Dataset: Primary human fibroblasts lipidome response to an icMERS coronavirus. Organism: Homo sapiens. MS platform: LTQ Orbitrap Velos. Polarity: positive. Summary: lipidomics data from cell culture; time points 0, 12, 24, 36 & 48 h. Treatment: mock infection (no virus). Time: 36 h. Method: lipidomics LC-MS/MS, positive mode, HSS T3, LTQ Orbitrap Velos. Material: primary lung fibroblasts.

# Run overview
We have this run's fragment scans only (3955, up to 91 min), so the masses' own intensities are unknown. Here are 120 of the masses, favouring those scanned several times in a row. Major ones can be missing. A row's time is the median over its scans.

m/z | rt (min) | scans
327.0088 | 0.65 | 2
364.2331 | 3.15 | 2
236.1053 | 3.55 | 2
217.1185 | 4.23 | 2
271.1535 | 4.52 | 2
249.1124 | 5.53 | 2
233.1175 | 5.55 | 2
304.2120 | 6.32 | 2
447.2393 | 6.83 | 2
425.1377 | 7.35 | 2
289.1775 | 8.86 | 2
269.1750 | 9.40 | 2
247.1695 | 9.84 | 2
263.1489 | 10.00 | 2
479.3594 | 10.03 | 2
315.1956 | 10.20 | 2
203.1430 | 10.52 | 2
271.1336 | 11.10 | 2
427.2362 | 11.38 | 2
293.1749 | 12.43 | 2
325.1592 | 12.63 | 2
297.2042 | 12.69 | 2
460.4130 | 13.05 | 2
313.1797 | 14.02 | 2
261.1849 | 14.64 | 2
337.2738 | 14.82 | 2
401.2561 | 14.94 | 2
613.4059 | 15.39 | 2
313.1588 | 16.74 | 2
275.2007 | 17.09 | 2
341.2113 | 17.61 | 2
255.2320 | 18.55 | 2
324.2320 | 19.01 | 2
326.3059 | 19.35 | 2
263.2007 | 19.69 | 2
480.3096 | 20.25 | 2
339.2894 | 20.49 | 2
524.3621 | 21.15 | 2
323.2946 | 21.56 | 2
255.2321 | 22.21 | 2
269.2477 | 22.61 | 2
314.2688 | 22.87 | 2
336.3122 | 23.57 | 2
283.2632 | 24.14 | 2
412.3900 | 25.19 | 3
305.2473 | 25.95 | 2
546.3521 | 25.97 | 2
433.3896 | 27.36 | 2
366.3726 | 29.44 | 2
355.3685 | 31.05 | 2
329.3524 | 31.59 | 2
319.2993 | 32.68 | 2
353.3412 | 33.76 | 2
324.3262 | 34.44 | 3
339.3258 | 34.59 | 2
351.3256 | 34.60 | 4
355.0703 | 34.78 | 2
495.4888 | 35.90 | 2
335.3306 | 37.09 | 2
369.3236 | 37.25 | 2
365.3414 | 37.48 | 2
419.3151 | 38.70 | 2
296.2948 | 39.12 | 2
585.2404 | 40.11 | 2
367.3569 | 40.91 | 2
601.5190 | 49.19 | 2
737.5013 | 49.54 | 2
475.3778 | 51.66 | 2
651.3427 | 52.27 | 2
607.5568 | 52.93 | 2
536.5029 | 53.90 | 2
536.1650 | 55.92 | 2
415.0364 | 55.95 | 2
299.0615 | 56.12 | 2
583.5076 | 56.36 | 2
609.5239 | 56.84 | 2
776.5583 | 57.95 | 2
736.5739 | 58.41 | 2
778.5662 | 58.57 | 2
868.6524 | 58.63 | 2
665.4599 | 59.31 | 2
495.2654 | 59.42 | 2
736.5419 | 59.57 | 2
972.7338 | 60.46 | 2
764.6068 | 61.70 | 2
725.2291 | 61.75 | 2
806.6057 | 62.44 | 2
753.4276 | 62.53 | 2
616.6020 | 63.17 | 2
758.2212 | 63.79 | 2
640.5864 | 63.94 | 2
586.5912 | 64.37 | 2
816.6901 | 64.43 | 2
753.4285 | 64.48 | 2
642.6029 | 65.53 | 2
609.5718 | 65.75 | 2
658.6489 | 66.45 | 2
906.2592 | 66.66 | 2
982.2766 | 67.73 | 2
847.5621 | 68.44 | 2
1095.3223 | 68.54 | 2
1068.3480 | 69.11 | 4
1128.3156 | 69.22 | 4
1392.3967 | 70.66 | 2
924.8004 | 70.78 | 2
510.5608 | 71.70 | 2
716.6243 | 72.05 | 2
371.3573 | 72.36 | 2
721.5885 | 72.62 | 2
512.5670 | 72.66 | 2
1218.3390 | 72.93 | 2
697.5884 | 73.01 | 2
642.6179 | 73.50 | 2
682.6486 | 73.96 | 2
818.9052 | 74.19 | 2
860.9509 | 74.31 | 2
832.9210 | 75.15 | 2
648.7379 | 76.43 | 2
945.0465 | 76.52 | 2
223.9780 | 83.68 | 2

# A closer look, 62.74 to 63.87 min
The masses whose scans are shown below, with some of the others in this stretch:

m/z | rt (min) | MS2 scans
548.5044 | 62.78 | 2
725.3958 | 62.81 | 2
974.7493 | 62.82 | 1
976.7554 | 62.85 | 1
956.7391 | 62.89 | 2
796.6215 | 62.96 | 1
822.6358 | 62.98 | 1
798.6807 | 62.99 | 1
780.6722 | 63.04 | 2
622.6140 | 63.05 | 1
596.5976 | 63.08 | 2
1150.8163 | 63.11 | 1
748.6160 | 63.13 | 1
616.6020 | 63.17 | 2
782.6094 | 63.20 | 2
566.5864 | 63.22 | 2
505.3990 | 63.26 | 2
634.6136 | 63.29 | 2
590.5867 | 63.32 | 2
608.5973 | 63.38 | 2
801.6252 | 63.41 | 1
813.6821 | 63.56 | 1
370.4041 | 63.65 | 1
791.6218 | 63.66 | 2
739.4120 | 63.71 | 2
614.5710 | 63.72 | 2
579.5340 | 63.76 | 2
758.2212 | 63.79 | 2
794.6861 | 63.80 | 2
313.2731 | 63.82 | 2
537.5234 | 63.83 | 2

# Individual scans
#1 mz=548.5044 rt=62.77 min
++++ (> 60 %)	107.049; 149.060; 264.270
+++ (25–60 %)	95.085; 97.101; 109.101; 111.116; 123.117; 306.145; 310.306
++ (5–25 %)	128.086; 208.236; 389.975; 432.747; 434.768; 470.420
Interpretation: Tentative composition C35H66NO3+. A better scan would help confirm this.
Fragment ions: 264.270 C18H34N+; 149.060 C9H9O2+; 123.117 C9H15+; 111.116 C8H15+; 109.101 C8H13+; 107.049 C7H7O+; 97.101 C7H13+; 95.085 C7H11+

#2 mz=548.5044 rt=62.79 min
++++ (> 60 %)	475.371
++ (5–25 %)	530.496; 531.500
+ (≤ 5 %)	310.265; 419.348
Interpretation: Tentative composition C35H66NO3+. A better scan would help confirm this. Much of the strong signal is not assigned to this ion.

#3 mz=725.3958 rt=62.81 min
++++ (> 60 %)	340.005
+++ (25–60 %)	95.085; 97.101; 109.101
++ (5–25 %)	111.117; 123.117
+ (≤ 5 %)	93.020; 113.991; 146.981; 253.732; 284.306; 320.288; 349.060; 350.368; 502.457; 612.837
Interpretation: By mass alone: 123.117 C9H15+, 111.117 C8H15+, 109.101 C8H13+, 97.101 C7H13+, 95.085 C7H11+.

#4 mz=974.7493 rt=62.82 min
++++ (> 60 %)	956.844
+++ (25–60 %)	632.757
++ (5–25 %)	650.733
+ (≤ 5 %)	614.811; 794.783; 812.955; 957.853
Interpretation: Tentative composition C54H104NO13+. Another ion of the same compound would help confirm this. Much of the strong signal is not assigned to this ion.

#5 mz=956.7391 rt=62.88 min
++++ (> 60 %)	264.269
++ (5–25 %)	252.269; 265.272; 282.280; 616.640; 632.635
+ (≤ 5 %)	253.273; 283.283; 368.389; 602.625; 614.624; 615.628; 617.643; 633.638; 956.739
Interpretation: A weak lead: Hex2Cer 42:1;O2, C54H103NO13, [M+H-H2O]+.
Fragment ions: 956.739 C54H102NO12+ precursor; 632.635 C42H82NO2+; 616.640 C42H82NO+; 614.624 C42H80NO+; 282.280 C18H36NO+; 264.269 C18H34N+; 252.269 C17H34N+

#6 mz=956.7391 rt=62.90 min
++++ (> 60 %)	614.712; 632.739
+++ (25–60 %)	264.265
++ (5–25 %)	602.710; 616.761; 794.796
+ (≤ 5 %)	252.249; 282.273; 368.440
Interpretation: Tentative composition C54H102NO12+.

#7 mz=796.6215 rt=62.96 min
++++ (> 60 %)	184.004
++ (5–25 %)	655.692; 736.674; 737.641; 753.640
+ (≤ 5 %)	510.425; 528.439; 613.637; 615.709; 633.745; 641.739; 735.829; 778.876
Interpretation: Tentative composition C46H87NO7P+. A better scan would help confirm this.

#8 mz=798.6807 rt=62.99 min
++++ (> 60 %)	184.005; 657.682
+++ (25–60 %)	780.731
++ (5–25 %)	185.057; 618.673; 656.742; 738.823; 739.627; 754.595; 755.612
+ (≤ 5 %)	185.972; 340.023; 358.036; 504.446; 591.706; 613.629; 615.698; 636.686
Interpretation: Tentative composition C47H92NO8+. Another ion of the same compound would help confirm this. Much of the strong signal is not assigned to this ion.

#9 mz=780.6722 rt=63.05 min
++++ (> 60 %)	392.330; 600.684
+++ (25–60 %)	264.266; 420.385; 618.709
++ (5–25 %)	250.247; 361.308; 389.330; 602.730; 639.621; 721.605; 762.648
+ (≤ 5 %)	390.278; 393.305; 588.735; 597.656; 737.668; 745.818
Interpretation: Tentative composition C47H90NO7+.

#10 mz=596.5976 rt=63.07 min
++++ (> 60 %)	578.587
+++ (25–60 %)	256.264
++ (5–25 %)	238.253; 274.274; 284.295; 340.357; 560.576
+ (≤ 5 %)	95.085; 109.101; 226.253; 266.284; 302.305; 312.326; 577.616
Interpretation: Likely the lipid Cer 38:0;O2 (C38H77NO3, [M+H]+).
Fragment ions: 578.587 C38H76NO2+ (H2O lost); 560.576 C38H74NO+ (2 H2O lost); 340.357 C22H46NO+; 284.295 C18H38NO+; 274.274 C16H36NO2+; 256.264 C16H34NO+; 238.253 C16H32N+

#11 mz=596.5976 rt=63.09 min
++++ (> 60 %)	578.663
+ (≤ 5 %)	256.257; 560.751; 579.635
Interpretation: Tentative composition C38H78NO3+. Much of the strong signal is not assigned to this ion.

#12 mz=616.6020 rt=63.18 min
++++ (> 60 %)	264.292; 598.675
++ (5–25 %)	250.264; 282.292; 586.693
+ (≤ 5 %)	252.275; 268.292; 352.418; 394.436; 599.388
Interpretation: Composition C41H78NO2+; not identified further. A better scan would help confirm this. Much of the strong signal is not assigned to this ion.

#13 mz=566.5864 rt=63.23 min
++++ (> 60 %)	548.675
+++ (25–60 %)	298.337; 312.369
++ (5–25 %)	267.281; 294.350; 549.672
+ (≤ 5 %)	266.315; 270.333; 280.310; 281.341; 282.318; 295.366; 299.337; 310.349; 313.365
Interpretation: Composition C37H76NO2+; not identified further. A better scan would help confirm this. Much of the strong signal is not assigned to this ion.

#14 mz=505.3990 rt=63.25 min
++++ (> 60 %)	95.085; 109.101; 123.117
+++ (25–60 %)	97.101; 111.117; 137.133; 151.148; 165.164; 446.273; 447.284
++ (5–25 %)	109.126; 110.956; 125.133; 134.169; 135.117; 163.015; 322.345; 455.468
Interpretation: Tentative composition C30H53N2O4+. A better scan would help confirm this.
Fragment ions: 165.164 C12H21+; 151.148 C11H19+; 137.133 C10H17+; 135.117 C10H15+; 125.133 C9H17+; 123.117 C9H15+; 111.117 C8H15+; 109.101 C8H13+; 97.101 C7H13+; 95.085 C7H11+

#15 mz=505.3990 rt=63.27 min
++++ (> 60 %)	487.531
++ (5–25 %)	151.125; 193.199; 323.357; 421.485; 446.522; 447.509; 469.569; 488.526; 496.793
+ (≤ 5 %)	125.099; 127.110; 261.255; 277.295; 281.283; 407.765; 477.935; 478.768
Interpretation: Tentative composition C30H53N2O4+. A better scan would help confirm this. Much of the strong signal is not assigned to this ion.

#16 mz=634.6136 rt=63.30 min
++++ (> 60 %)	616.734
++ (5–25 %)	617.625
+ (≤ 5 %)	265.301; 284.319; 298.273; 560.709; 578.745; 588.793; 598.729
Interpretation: Reads as inorganic or metal-containing ion.

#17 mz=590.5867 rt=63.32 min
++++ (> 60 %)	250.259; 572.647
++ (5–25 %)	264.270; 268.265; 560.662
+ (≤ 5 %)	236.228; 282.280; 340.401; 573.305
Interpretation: Tentative composition C39H76NO2+. Much of the strong signal is not assigned to this ion.

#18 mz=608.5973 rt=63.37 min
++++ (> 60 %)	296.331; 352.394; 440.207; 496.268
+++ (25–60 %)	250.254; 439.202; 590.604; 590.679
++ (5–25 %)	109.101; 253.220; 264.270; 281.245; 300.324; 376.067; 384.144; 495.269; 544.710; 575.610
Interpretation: Tentative composition C39H78NO3+.

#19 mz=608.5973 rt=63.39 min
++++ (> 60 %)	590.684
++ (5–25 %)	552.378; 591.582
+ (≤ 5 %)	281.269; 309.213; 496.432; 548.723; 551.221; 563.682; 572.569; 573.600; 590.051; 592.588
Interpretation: Composition C39H78NO3+; not identified further. A better scan would help confirm this. Much of the strong signal is not assigned to this ion.

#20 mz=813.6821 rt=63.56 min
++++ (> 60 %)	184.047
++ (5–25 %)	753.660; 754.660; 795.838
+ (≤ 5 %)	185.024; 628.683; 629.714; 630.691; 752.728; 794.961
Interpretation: Tentative composition C47H94N2O6P+. A better scan would help confirm this.

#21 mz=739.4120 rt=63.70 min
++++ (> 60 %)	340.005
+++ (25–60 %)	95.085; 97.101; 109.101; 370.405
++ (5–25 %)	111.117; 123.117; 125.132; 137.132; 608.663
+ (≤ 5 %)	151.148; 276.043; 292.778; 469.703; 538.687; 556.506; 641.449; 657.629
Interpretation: By mass alone: 137.132 C10H17+, 125.132 C9H17+, 123.117 C9H15+, 111.117 C8H15+, 109.101 C8H13+, 97.101 C7H13+, 95.085 C7H11+.

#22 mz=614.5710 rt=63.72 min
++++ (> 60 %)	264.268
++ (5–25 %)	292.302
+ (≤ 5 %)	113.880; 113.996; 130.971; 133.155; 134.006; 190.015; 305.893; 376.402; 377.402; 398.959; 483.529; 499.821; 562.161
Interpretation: Composition C37H76NO5+; not identified further. Likely class: Glycerolipids. A better scan would help confirm this.
Fragment ions: 264.268 C18H34N+

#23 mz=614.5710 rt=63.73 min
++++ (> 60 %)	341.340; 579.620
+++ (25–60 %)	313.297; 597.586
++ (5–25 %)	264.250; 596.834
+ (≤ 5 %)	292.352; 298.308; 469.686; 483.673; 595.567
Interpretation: Composition C37H76NO5+; not identified further. A better scan would help confirm this. Much of the strong signal is not assigned to this ion.

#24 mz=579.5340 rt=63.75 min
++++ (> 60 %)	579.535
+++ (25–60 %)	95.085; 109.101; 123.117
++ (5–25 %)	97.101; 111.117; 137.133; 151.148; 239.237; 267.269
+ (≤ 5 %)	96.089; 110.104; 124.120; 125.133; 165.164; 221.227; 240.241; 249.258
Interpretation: Tentative composition C37H71O4+.
Fragment ions: 579.535 C37H71O4+ precursor; 267.269 C18H35O+; 249.258 C18H33+; 239.237 C16H31O+; 221.227 C16H29+; 165.164 C12H21+; 151.148 C11H19+; 137.133 C10H17+; 125.133 C9H17+; 123.117 C9H15+; 111.117 C8H15+; 109.101 C8H13+; 97.101 C7H13+; 95.085 C7H11+

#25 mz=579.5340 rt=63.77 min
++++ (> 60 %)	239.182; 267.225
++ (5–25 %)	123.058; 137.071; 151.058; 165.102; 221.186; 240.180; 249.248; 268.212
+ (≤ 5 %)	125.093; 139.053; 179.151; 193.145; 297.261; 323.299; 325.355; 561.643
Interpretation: Composition C37H71O4+; not identified further. A better scan would help confirm this.

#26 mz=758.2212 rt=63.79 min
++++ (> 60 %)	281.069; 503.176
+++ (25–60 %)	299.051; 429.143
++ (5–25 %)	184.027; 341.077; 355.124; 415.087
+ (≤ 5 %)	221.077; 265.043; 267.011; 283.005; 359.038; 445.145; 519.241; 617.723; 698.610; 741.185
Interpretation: Reads as siloxane background ion. A better scan would help confirm this.

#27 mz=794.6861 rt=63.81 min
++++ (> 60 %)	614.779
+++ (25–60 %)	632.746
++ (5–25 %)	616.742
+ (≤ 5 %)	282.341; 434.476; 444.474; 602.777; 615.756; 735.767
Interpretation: Composition C48H92NO7+; not identified further. A better scan would help confirm this. Much of the strong signal is not assigned to this ion.

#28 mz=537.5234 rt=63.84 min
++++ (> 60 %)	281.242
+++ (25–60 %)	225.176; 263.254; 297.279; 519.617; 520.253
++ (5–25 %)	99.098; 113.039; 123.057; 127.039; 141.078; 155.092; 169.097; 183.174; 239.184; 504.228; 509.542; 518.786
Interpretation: By mass alone: 155.092 C6H11N4O+, 127.039 C6H7O3+.

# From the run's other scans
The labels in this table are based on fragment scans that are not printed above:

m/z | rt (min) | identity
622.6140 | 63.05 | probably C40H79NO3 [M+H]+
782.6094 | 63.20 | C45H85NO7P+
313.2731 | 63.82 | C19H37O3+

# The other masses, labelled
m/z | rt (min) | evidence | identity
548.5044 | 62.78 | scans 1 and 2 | tentatively C35H66NO3+
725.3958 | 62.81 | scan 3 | unknown
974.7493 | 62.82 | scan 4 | tentatively C54H104NO13+ (the spectrum may be mixed)
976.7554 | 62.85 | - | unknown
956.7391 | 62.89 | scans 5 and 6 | tentatively Hex2Cer 42:1;O2, C54H103NO13 [M+H-H2O]+
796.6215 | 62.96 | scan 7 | tentatively C46H87NO7P+
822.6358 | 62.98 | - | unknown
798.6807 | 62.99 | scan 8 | tentatively C47H92NO8+ (the spectrum may be mixed)
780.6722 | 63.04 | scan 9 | tentatively C47H90NO7+
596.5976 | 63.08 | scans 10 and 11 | likely Cer 38:0;O2, C38H77NO3 [M+H]+
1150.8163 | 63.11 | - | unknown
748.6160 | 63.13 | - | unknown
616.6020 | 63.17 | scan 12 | probably C41H78NO2+ (the spectrum may be mixed)
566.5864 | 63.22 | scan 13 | probably C37H76NO2+ (the spectrum may be mixed)
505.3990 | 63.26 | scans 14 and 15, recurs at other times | tentatively C30H53N2O4+ (perhaps background, or a peak's tail)
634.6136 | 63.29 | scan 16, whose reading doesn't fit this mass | unknown
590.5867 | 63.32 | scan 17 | tentatively C39H76NO2+ (the spectrum may be mixed)
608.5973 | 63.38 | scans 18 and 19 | tentatively C39H78NO3+
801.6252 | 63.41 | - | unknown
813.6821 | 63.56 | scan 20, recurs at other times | tentatively C47H94N2O6P+ (perhaps background, or a peak's tail)
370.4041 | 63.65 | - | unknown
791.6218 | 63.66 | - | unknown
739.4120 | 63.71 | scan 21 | unknown
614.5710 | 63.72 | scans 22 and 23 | probably C37H76NO5+
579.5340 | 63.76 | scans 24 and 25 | tentatively C37H71O4+
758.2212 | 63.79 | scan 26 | probably a siloxane background ion
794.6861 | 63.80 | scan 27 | probably C48H92NO7+ (the spectrum may be mixed)
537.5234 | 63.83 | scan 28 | unknown